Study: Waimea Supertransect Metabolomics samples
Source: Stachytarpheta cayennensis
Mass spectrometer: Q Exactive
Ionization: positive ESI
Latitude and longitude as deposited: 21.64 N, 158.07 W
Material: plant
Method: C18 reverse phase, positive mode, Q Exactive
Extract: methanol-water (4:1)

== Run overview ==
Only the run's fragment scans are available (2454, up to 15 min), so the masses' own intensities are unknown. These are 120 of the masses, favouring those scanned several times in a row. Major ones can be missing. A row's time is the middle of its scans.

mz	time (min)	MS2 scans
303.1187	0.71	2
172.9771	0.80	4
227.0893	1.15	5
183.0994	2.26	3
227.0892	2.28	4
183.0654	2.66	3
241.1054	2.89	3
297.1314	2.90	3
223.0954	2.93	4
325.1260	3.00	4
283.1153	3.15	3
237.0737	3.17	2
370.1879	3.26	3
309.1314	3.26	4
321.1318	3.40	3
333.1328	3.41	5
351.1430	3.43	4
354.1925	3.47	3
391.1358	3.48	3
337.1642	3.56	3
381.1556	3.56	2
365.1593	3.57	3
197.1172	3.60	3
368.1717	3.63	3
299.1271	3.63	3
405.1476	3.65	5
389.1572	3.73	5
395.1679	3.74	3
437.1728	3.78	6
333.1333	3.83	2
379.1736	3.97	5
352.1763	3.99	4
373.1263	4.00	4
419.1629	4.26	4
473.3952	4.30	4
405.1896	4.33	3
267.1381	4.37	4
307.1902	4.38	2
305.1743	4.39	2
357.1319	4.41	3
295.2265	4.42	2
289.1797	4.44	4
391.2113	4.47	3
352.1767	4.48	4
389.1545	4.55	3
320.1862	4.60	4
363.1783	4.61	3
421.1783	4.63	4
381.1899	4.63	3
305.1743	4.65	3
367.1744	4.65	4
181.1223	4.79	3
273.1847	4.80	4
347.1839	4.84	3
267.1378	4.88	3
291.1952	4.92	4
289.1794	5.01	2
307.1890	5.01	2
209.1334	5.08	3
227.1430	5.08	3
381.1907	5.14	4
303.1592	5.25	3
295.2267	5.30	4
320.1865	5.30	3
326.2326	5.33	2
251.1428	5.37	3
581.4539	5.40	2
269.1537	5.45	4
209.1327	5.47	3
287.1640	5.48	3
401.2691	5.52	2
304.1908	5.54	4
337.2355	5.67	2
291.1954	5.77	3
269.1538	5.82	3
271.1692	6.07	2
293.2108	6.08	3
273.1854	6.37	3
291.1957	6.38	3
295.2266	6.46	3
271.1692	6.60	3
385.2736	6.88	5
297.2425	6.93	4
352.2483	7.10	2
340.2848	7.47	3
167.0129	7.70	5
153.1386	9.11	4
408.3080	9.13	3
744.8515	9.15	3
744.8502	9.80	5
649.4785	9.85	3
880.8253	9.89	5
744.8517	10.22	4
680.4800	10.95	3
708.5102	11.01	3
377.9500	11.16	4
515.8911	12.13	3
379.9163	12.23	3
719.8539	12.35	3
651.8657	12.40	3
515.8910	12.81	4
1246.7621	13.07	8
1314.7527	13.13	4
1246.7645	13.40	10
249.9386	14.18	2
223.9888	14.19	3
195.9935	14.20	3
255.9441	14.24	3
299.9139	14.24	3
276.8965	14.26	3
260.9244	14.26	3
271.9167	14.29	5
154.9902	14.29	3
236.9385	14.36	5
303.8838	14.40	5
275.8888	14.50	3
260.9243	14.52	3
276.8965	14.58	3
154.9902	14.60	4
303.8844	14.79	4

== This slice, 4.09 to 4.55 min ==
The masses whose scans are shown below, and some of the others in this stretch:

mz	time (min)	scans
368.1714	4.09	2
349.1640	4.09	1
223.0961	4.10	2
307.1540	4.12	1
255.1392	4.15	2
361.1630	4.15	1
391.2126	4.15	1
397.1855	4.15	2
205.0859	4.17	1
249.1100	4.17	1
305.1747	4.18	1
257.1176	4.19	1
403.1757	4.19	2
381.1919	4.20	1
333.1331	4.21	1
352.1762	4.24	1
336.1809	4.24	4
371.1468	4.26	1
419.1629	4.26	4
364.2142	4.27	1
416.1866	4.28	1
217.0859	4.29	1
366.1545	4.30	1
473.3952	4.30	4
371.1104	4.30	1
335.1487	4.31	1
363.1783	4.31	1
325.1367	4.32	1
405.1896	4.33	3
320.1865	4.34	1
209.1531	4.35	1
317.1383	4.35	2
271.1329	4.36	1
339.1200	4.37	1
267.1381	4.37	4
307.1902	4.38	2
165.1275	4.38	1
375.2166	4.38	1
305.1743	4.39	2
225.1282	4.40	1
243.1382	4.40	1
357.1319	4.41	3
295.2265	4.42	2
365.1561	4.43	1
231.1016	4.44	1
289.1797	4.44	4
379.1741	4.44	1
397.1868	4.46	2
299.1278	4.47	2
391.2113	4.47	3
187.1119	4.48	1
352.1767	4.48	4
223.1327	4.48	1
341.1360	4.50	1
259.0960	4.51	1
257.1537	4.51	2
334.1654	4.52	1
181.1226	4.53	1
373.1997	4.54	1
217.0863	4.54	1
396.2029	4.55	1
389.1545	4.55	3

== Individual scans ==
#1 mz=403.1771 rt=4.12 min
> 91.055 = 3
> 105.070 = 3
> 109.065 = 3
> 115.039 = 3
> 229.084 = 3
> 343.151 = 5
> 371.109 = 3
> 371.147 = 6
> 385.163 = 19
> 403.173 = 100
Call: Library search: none. No formula scored well. Fragments with one fitting formula: 115.039 C5H7O3+, 109.065 C7H9O+, 105.070 C8H9+, 91.055 C7H7+.

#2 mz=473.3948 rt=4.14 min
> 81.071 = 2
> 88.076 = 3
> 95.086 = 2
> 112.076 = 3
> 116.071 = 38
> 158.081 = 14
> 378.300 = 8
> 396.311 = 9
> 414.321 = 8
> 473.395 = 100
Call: Best ion formula, uncertain: C26H53N2O5+.
Peaks:
473.395 C26H53N2O5+ (precursor)
414.321 C23H44NO5+ (loss of C3H9N)
396.311 C23H42NO4+
378.300 C23H40NO3+
158.081 C7H12NO3+
116.071 C5H10NO2+
112.076 C6H10NO+
95.086 C7H11+
88.076 C4H10NO+
81.071 C6H9+

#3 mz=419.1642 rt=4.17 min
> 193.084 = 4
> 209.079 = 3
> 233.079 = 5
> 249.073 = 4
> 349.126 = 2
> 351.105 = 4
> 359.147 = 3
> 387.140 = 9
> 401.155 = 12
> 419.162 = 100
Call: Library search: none. No formula scored well. Precursor loses H2O to 401.155.

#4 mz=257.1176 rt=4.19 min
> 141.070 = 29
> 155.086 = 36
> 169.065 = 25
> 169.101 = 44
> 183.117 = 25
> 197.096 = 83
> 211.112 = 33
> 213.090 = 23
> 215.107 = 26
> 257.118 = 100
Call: Composition C16H17O3+; not identified further.
Peaks:
257.118 C16H17O3+ (precursor)
215.107 C14H15O2+ (loss of C2H2O)
211.112 C15H15O+ (loss of CH2O2)
197.096 C14H13O+ (loss of C2H4O2)
183.117 C14H15+ (loss of C2H2O3)
169.101 C13H13+ (loss of C3H4O3)
169.065 C12H9O+ (loss of C4H8O2)
155.086 C12H11+
141.070 C11H9+

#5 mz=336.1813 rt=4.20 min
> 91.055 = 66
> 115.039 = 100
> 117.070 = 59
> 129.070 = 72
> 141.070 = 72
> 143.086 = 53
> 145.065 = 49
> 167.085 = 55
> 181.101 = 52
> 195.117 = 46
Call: C18H26NO5+; most likely C18H22O5 as [M+NH4]+. No structure assigned.
Peaks:
195.117 C15H15+
181.101 C14H13+
167.085 C13H11+
145.065 C10H9O+
143.086 C11H11+
141.070 C11H9+
129.070 C10H9+
117.070 C9H9+
115.039 C5H7O3+
91.055 C7H7+

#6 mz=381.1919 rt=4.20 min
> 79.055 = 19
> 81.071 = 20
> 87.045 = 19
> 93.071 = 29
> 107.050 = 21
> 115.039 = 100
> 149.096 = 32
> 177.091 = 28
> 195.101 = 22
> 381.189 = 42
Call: C20H29O7+; most likely C20H28O7 as [M+H]+. No structure assigned.
Peaks:
381.189 C20H29O7+ (precursor)
195.101 C11H15O3+
177.091 C11H13O2+
149.096 C10H13O+
115.039 C5H7O3+
107.050 C7H7O+
93.071 C7H9+
87.045 C4H7O2+
81.071 C6H9+
79.055 C6H7+

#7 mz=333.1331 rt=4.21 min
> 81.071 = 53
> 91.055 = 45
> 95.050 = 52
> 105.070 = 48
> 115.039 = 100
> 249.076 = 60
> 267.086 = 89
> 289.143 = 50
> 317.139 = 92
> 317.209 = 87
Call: Best ion formula, uncertain: C18H21O6+.
Peaks:
289.143 C17H21O4+ (loss of CO2)
267.086 C13H15O6+ (loss of C5H6)
249.076 C13H13O5+ (loss of C5H8O)
115.039 C5H7O3+
105.070 C8H9+
95.050 C6H7O+
91.055 C7H7+
81.071 C6H9+

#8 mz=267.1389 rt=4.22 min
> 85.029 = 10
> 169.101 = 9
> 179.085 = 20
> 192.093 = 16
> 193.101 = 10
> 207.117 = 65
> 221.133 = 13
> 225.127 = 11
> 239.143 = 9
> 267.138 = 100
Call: Composition C18H19O2+; not identified further.
Possible structures for C18H20O3 [M+H-H2O]+ (probability):
11% Allogibberic acid, C=C1CC23CC1(O)CCC2c1cccc(C)c1C3C(=O)O
89% something else
Peaks:
267.138 C18H19O2+ (precursor)
239.143 C17H19O+ (loss of CO)
225.127 C16H17O+ (loss of C2H2O)
221.133 C17H17+ (loss of CH2O2)
207.117 C16H15+ (loss of C2H4O2)
193.101 C15H13+ (loss of C3H6O2)
192.093 C15H12+•
179.085 C14H11+ (loss of C4H8O2)
169.101 C13H13+ (loss of C5H6O2)
85.029 C4H5O2+

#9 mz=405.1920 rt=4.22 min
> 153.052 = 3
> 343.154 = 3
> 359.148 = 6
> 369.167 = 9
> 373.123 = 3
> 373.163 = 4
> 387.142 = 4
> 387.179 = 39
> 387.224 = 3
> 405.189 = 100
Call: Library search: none. No formula scored well.

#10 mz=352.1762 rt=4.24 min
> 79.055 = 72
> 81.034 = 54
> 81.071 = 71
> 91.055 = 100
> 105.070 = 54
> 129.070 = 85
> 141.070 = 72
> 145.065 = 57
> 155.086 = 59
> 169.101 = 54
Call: C18H26NO6+; most likely C18H22O6 as [M+NH4]+. No structure assigned.
Peaks:
169.101 C13H13+
155.086 C12H11+
145.065 C10H9O+
141.070 C11H9+
129.070 C10H9+
105.070 C8H9+
91.055 C7H7+
81.071 C6H9+
81.034 C5H5O+
79.055 C6H7+

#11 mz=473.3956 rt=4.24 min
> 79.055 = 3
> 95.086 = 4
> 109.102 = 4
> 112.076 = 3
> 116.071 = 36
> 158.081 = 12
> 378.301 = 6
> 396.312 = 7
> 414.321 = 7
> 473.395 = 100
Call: Best ion formula, uncertain: C26H53N2O5+.
Peaks:
473.395 C26H53N2O5+ (precursor)
414.321 C23H44NO5+ (loss of C3H9N)
396.312 C23H42NO4+
378.301 C23H40NO3+
158.081 C7H12NO3+
116.071 C5H10NO2+
112.076 C6H10NO+
109.102 C8H13+
95.086 C7H11+
79.055 C6H7+

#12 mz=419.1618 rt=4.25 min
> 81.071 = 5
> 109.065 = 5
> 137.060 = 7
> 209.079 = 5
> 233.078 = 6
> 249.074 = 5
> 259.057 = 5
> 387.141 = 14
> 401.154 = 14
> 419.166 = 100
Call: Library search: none. No formula scored well. Fragments with one fitting formula: 109.065 C7H9O+, 81.071 C6H9+.

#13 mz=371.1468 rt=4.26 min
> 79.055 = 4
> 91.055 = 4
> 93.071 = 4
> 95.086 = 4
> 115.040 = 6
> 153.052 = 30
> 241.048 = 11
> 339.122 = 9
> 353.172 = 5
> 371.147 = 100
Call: Best ion formula, uncertain: C19H24NaO6+.
Peaks:
371.147 C19H24NaO6+ (precursor)
339.122 C18H20NaO5+ (loss of CH4O)
241.048 C12H10NaO4+
153.052 C6H10NaO3+
115.040 C5H7O3+
95.086 C7H11+
93.071 C7H9+
91.055 C7H7+
79.055 C6H7+

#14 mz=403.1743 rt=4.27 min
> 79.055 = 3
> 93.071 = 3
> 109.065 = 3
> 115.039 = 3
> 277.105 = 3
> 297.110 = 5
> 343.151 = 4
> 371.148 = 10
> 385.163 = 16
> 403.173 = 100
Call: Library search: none. Candidate ion formulas, none certain: C20H28NaO7+, score 0.27. Fragments with one fitting formula: 115.039 C5H7O3+, 109.065 C7H9O+, 93.071 C7H9+, 79.055 C6H7+.

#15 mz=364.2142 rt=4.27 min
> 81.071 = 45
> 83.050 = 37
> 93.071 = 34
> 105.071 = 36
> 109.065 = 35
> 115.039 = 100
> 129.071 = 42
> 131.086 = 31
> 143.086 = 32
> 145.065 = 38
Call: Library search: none. No formula scored well. Fragments with one fitting formula: 143.086 C11H11+, 131.086 C10H11+, 129.071 C10H9+, 115.039 C5H7O3+, 109.065 C7H9O+, 105.071 C8H9+, 93.071 C7H9+.

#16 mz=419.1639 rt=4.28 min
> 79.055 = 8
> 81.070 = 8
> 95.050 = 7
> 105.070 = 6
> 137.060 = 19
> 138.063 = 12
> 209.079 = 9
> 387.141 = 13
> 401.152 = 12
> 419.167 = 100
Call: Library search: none. No formula scored well. Fragments with one fitting formula: 105.070 C8H9+, 95.050 C6H7O+, 81.070 C6H9+, 79.055 C6H7+.

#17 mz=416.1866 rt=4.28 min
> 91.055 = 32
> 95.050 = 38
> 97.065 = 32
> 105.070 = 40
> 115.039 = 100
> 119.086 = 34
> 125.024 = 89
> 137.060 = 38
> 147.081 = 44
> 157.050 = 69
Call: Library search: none. Candidate ion formulas, none certain: C26H26NO4+, score 0.40; C23H27FNO5+, score 0.09. Fragments with one fitting formula: 125.024 C6H5O3+, 119.086 C9H11+, 115.039 C5H7O3+, 105.070 C8H9+, 97.065 C6H9O+, 95.050 C6H7O+, 91.055 C7H7+.

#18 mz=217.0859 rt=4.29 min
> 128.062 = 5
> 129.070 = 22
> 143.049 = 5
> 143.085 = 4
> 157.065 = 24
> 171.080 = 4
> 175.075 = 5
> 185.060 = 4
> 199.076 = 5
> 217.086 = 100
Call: Composition C13H13O3+; not identified further.
Peaks:
217.086 C13H13O3+ (precursor)
199.076 C13H11O2+ (loss of H2O)
185.060 C12H9O2+ (loss of CH4O)
175.075 C11H11O2+ (loss of C2H2O)
171.080 C12H11O+ (loss of CH2O2)
157.065 C11H9O+ (loss of C2H4O2)
143.085 C11H11+ (loss of C2H2O3)
143.049 C10H7O+ (loss of C3H6O2)
129.070 C10H9+ (loss of C3H4O3)
128.062 C10H8+•

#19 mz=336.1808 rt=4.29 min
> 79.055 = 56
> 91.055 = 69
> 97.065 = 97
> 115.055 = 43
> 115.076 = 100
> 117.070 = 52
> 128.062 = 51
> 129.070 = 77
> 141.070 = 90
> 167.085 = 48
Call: C18H26NO5+; most likely C18H22O5 as [M+NH4]+. No structure assigned.
Peaks:
167.085 C13H11+
141.070 C11H9+
129.070 C10H9+
128.062 C10H8+•
117.070 C9H9+
115.076 C6H11O2+
115.055 C9H7+
97.065 C6H9O+
91.055 C7H7+
79.055 C6H7+

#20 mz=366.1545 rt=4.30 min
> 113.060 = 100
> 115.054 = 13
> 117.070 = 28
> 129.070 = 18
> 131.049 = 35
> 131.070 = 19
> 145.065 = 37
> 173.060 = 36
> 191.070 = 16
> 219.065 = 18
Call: Best ion formula, uncertain: C18H24NO7+. This ion alone may not settle the call.
Peaks:
219.065 C12H11O4+
191.070 C11H11O3+
173.060 C11H9O2+
145.065 C10H9O+
131.070 C6H11O3+
131.049 C9H7O+
129.070 C10H9+
117.070 C9H9+
115.054 C9H7+
113.060 C6H9O2+

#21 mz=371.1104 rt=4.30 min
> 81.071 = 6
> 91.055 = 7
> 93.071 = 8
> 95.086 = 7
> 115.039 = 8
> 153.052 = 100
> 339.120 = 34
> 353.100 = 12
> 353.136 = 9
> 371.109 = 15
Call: Best ion formula, uncertain: C18H20NaO7+.
Peaks:
371.109 C18H20NaO7+ (precursor)
353.100 C18H18NaO6+ (loss of H2O)
153.052 C6H10NaO3+
115.039 C5H7O3+
95.086 C7H11+
93.071 C7H9+
91.055 C7H7+
81.071 C6H9+

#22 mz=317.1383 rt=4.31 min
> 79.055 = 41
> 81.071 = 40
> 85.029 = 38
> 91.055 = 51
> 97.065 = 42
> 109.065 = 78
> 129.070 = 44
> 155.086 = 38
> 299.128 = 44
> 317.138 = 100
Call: Composition C18H21O5+; not identified further.
Peaks:
317.138 C18H21O5+ (precursor)
299.128 C18H19O4+ (loss of H2O)
155.086 C12H11+
129.070 C10H9+
109.065 C7H9O+
97.065 C6H9O+
91.055 C7H7+
85.029 C4H5O2+
81.071 C6H9+
79.055 C6H7+

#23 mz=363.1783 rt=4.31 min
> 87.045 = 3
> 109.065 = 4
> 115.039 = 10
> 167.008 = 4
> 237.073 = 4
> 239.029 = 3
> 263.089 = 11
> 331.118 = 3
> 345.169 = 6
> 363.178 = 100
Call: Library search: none. Candidate ion formulas, none certain: C18H28NaO6+, score 0.17. Precursor loses H2O to 345.169. Fragments with one fitting formula: 115.039 C5H7O3+, 109.065 C7H9O+, 87.045 C4H7O2+.

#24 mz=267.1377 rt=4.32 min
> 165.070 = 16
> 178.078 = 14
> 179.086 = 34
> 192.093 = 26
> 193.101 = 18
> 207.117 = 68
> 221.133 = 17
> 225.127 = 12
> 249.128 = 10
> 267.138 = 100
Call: Composition C18H19O2+; not identified further.
Peaks:
267.138 C18H19O2+ (precursor)
249.128 C18H17O+ (loss of H2O)
225.127 C16H17O+ (loss of C2H2O)
221.133 C17H17+ (loss of CH2O2)
207.117 C16H15+ (loss of C2H4O2)
193.101 C15H13+ (loss of C3H6O2)
192.093 C15H12+•
179.086 C14H11+ (loss of C4H8O2)
178.078 C14H10+•
165.070 C13H9+

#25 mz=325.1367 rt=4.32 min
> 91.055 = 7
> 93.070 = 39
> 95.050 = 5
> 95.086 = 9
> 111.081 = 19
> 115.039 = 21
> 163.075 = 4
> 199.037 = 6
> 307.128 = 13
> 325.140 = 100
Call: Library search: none. Candidate ion formulas, none certain: C13H22N2NaO6+, score 0.51. If right, neutral C13H22N2O6, [M+Na]+. Assuming C13H22N2NaO6+: peaks explained: 307.128 C13H20N2NaO5+, 163.075 C10H11O2+, 115.039 C5H7O3+, 111.081 C7H11O+, 95.086 C7H11+, 95.050 C6H7O+, 93.070 C7H9+, 91.055 C7H7+.

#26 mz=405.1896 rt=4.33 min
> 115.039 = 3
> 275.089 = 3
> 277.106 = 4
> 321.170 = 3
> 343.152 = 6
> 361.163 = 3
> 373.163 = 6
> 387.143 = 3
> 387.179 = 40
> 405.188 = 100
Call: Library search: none. Candidate ion formulas, none certain: C20H30NaO7+, score 0.12. Precursor loses H2O to 387.179, CH4O to 373.163. Fragments with one fitting formula: 115.039 C5H7O3+.

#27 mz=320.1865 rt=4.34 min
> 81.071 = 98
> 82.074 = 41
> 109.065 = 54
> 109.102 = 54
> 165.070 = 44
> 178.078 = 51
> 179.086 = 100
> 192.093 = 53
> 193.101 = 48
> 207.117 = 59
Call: Best ion formula, uncertain: C18H26NO4+.
Peaks:
207.117 C16H15+
193.101 C15H13+
192.093 C15H12+•
165.070 C13H9+
109.102 C8H13+
109.065 C7H9O+
81.071 C6H9+

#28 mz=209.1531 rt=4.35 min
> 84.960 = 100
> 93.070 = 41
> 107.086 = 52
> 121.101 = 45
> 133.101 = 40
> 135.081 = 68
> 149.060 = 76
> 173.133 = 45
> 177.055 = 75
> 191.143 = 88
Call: C13H21O2+; most likely C13H20O2 as [M+H]+. No structure assigned.
Peaks:
191.143 C13H19O+ (loss of H2O)
173.133 C13H17+ (loss of 2 H2O)
135.081 C9H11O+ (loss of C4H10O)
133.101 C10H13+ (loss of C3H8O2)
121.101 C9H13+ (loss of C4H8O2)
107.086 C8H11+
93.070 C7H9+

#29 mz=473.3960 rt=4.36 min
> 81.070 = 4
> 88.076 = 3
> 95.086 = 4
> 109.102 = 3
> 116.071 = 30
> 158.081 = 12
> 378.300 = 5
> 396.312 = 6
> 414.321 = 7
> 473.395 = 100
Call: Best ion formula, uncertain: C26H53N2O5+.
Peaks:
473.395 C26H53N2O5+ (precursor)
414.321 C23H44NO5+ (loss of C3H9N)
396.312 C23H42NO4+
378.300 C23H40NO3+
158.081 C7H12NO3+
116.071 C5H10NO2+
109.102 C8H13+
95.086 C7H11+
88.076 C4H10NO+
81.070 C6H9+

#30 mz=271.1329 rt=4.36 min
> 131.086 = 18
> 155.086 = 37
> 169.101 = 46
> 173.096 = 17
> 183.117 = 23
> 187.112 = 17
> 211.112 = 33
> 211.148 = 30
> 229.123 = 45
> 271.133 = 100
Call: Composition C17H19O3+; not identified further.
Peaks:
271.133 C17H19O3+ (precursor)
229.123 C15H17O2+ (loss of C2H2O)
211.112 C15H15O+ (loss of C2H4O2)
187.112 C13H15O+ (loss of C4H4O2)
183.117 C14H15+ (loss of C3H4O3)
173.096 C12H13O+ (loss of C5H6O2)
169.101 C13H13+
155.086 C12H11+
131.086 C10H11+

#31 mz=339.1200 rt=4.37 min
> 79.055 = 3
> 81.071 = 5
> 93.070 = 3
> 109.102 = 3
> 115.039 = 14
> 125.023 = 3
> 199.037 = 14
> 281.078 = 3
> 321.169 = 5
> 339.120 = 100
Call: Best ion formula, uncertain: C18H20NaO5+.
Peaks:
339.120 C18H20NaO5+ (precursor)
281.078 C15H14NaO4+ (loss of C3H6O)
199.037 C10H8NaO3+
125.023 C6H5O3+
115.039 C5H7O3+
109.102 C8H13+
93.070 C7H9+
81.071 C6H9+
79.055 C6H7+

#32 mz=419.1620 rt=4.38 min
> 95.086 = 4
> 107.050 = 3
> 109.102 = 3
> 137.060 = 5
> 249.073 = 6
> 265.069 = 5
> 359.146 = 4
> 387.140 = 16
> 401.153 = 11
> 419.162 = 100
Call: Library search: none. No formula scored well. Precursor loses H2O to 401.153. Fragments with one fitting formula: 109.102 C8H13+, 107.050 C7H7O+, 95.086 C7H11+.

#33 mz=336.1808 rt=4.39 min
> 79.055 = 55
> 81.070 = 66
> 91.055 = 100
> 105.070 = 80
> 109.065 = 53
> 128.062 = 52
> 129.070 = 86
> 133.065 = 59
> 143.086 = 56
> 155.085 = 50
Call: C18H26NO5+; most likely C18H22O5 as [M+NH4]+. No structure assigned.
Peaks:
155.085 C12H11+
143.086 C11H11+
133.065 C9H9O+
129.070 C10H9+
128.062 C10H8+•
109.065 C7H9O+
105.070 C8H9+
91.055 C7H7+
81.070 C6H9+
79.055 C6H7+

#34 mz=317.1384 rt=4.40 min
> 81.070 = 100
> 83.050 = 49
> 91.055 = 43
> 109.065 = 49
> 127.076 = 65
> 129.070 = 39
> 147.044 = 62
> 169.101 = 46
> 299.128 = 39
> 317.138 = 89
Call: Composition C18H21O5+; not identified further.
Peaks:
317.138 C18H21O5+ (precursor)
299.128 C18H19O4+ (loss of H2O)
169.101 C13H13+
147.044 C9H7O2+
129.070 C10H9+
127.076 C7H11O2+
109.065 C7H9O+
91.055 C7H7+
83.050 C5H7O+
81.070 C6H9+

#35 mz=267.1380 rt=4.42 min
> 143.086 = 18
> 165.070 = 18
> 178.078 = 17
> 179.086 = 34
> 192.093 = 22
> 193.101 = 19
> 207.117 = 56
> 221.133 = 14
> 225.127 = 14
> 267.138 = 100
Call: Composition C18H19O2+; not identified further.
Peaks:
267.138 C18H19O2+ (precursor)
225.127 C16H17O+ (loss of C2H2O)
221.133 C17H17+ (loss of CH2O2)
207.117 C16H15+ (loss of C2H4O2)
193.101 C15H13+ (loss of C3H6O2)
192.093 C15H12+•
179.086 C14H11+ (loss of C4H8O2)
178.078 C14H10+•
165.070 C13H9+
143.086 C11H11+

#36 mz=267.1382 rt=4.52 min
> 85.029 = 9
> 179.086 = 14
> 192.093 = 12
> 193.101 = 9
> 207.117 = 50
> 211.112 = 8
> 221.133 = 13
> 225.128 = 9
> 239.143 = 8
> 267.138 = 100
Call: Composition C18H19O2+; not identified further.
Peaks:
267.138 C18H19O2+ (precursor)
239.143 C17H19O+ (loss of CO)
225.128 C16H17O+ (loss of C2H2O)
221.133 C17H17+ (loss of CH2O2)
211.112 C15H15O+ (loss of C3H4O)
207.117 C16H15+ (loss of C2H4O2)
193.101 C15H13+ (loss of C3H6O2)
192.093 C15H12+•
179.086 C14H11+ (loss of C4H8O2)
85.029 C4H5O2+

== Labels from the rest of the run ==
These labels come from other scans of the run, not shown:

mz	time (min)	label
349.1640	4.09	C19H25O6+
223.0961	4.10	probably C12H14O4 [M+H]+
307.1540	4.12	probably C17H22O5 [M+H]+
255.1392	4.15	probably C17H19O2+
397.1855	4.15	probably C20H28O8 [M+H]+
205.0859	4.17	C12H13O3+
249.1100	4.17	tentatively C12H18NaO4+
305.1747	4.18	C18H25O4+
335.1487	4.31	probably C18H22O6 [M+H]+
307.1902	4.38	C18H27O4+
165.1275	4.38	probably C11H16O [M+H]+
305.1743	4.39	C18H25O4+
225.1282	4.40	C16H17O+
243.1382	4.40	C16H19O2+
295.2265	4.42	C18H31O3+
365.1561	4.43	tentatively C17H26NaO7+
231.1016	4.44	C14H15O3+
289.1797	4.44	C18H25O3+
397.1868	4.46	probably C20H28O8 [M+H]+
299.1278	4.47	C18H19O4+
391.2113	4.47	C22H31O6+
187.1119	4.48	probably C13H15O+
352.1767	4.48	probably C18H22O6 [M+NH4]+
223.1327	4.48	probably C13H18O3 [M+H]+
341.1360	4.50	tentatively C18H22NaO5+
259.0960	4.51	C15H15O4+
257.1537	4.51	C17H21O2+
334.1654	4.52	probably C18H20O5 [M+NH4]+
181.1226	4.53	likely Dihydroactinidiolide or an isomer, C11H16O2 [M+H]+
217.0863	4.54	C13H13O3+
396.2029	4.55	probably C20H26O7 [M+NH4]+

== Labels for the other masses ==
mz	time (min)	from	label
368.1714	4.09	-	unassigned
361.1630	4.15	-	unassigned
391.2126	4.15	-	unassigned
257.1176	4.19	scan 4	C16H17O3+
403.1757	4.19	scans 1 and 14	unassigned
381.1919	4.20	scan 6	probably C20H28O7 [M+H]+
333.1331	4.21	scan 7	tentatively C18H21O6+
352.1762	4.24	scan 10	probably C18H22O6 [M+NH4]+
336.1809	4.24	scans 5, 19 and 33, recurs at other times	probably C18H22O5 [M+NH4]+ (perhaps background, or a peak's tail)
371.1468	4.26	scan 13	tentatively C19H24NaO6+
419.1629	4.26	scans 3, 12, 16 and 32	unassigned
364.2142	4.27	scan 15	unassigned
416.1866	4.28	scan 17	unassigned
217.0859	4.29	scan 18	C13H13O3+
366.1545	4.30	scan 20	tentatively C18H24NO7+
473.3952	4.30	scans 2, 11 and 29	tentatively C26H53N2O5+
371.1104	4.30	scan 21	tentatively C18H20NaO7+
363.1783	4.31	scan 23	unassigned
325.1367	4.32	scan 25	unassigned
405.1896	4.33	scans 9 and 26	unassigned
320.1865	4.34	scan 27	tentatively C18H26NO4+
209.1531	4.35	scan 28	probably C13H20O2 [M+H]+
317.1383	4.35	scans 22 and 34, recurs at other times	C18H21O5+ (perhaps background, or a peak's tail)
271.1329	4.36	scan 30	C17H19O3+
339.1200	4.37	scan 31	tentatively C18H20NaO5+
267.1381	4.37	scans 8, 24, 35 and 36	C18H19O2+
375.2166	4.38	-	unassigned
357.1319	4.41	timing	probably [M+Na]+ of the molecule that gives 352.1767 (C18H22O6)
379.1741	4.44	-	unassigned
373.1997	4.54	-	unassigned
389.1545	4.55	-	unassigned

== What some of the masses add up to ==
- At 4.48 min, 2 masses probably come from one molecule, C18H22O6: 352.1767 [M+NH4]+ and 357.1319 [M+Na]+.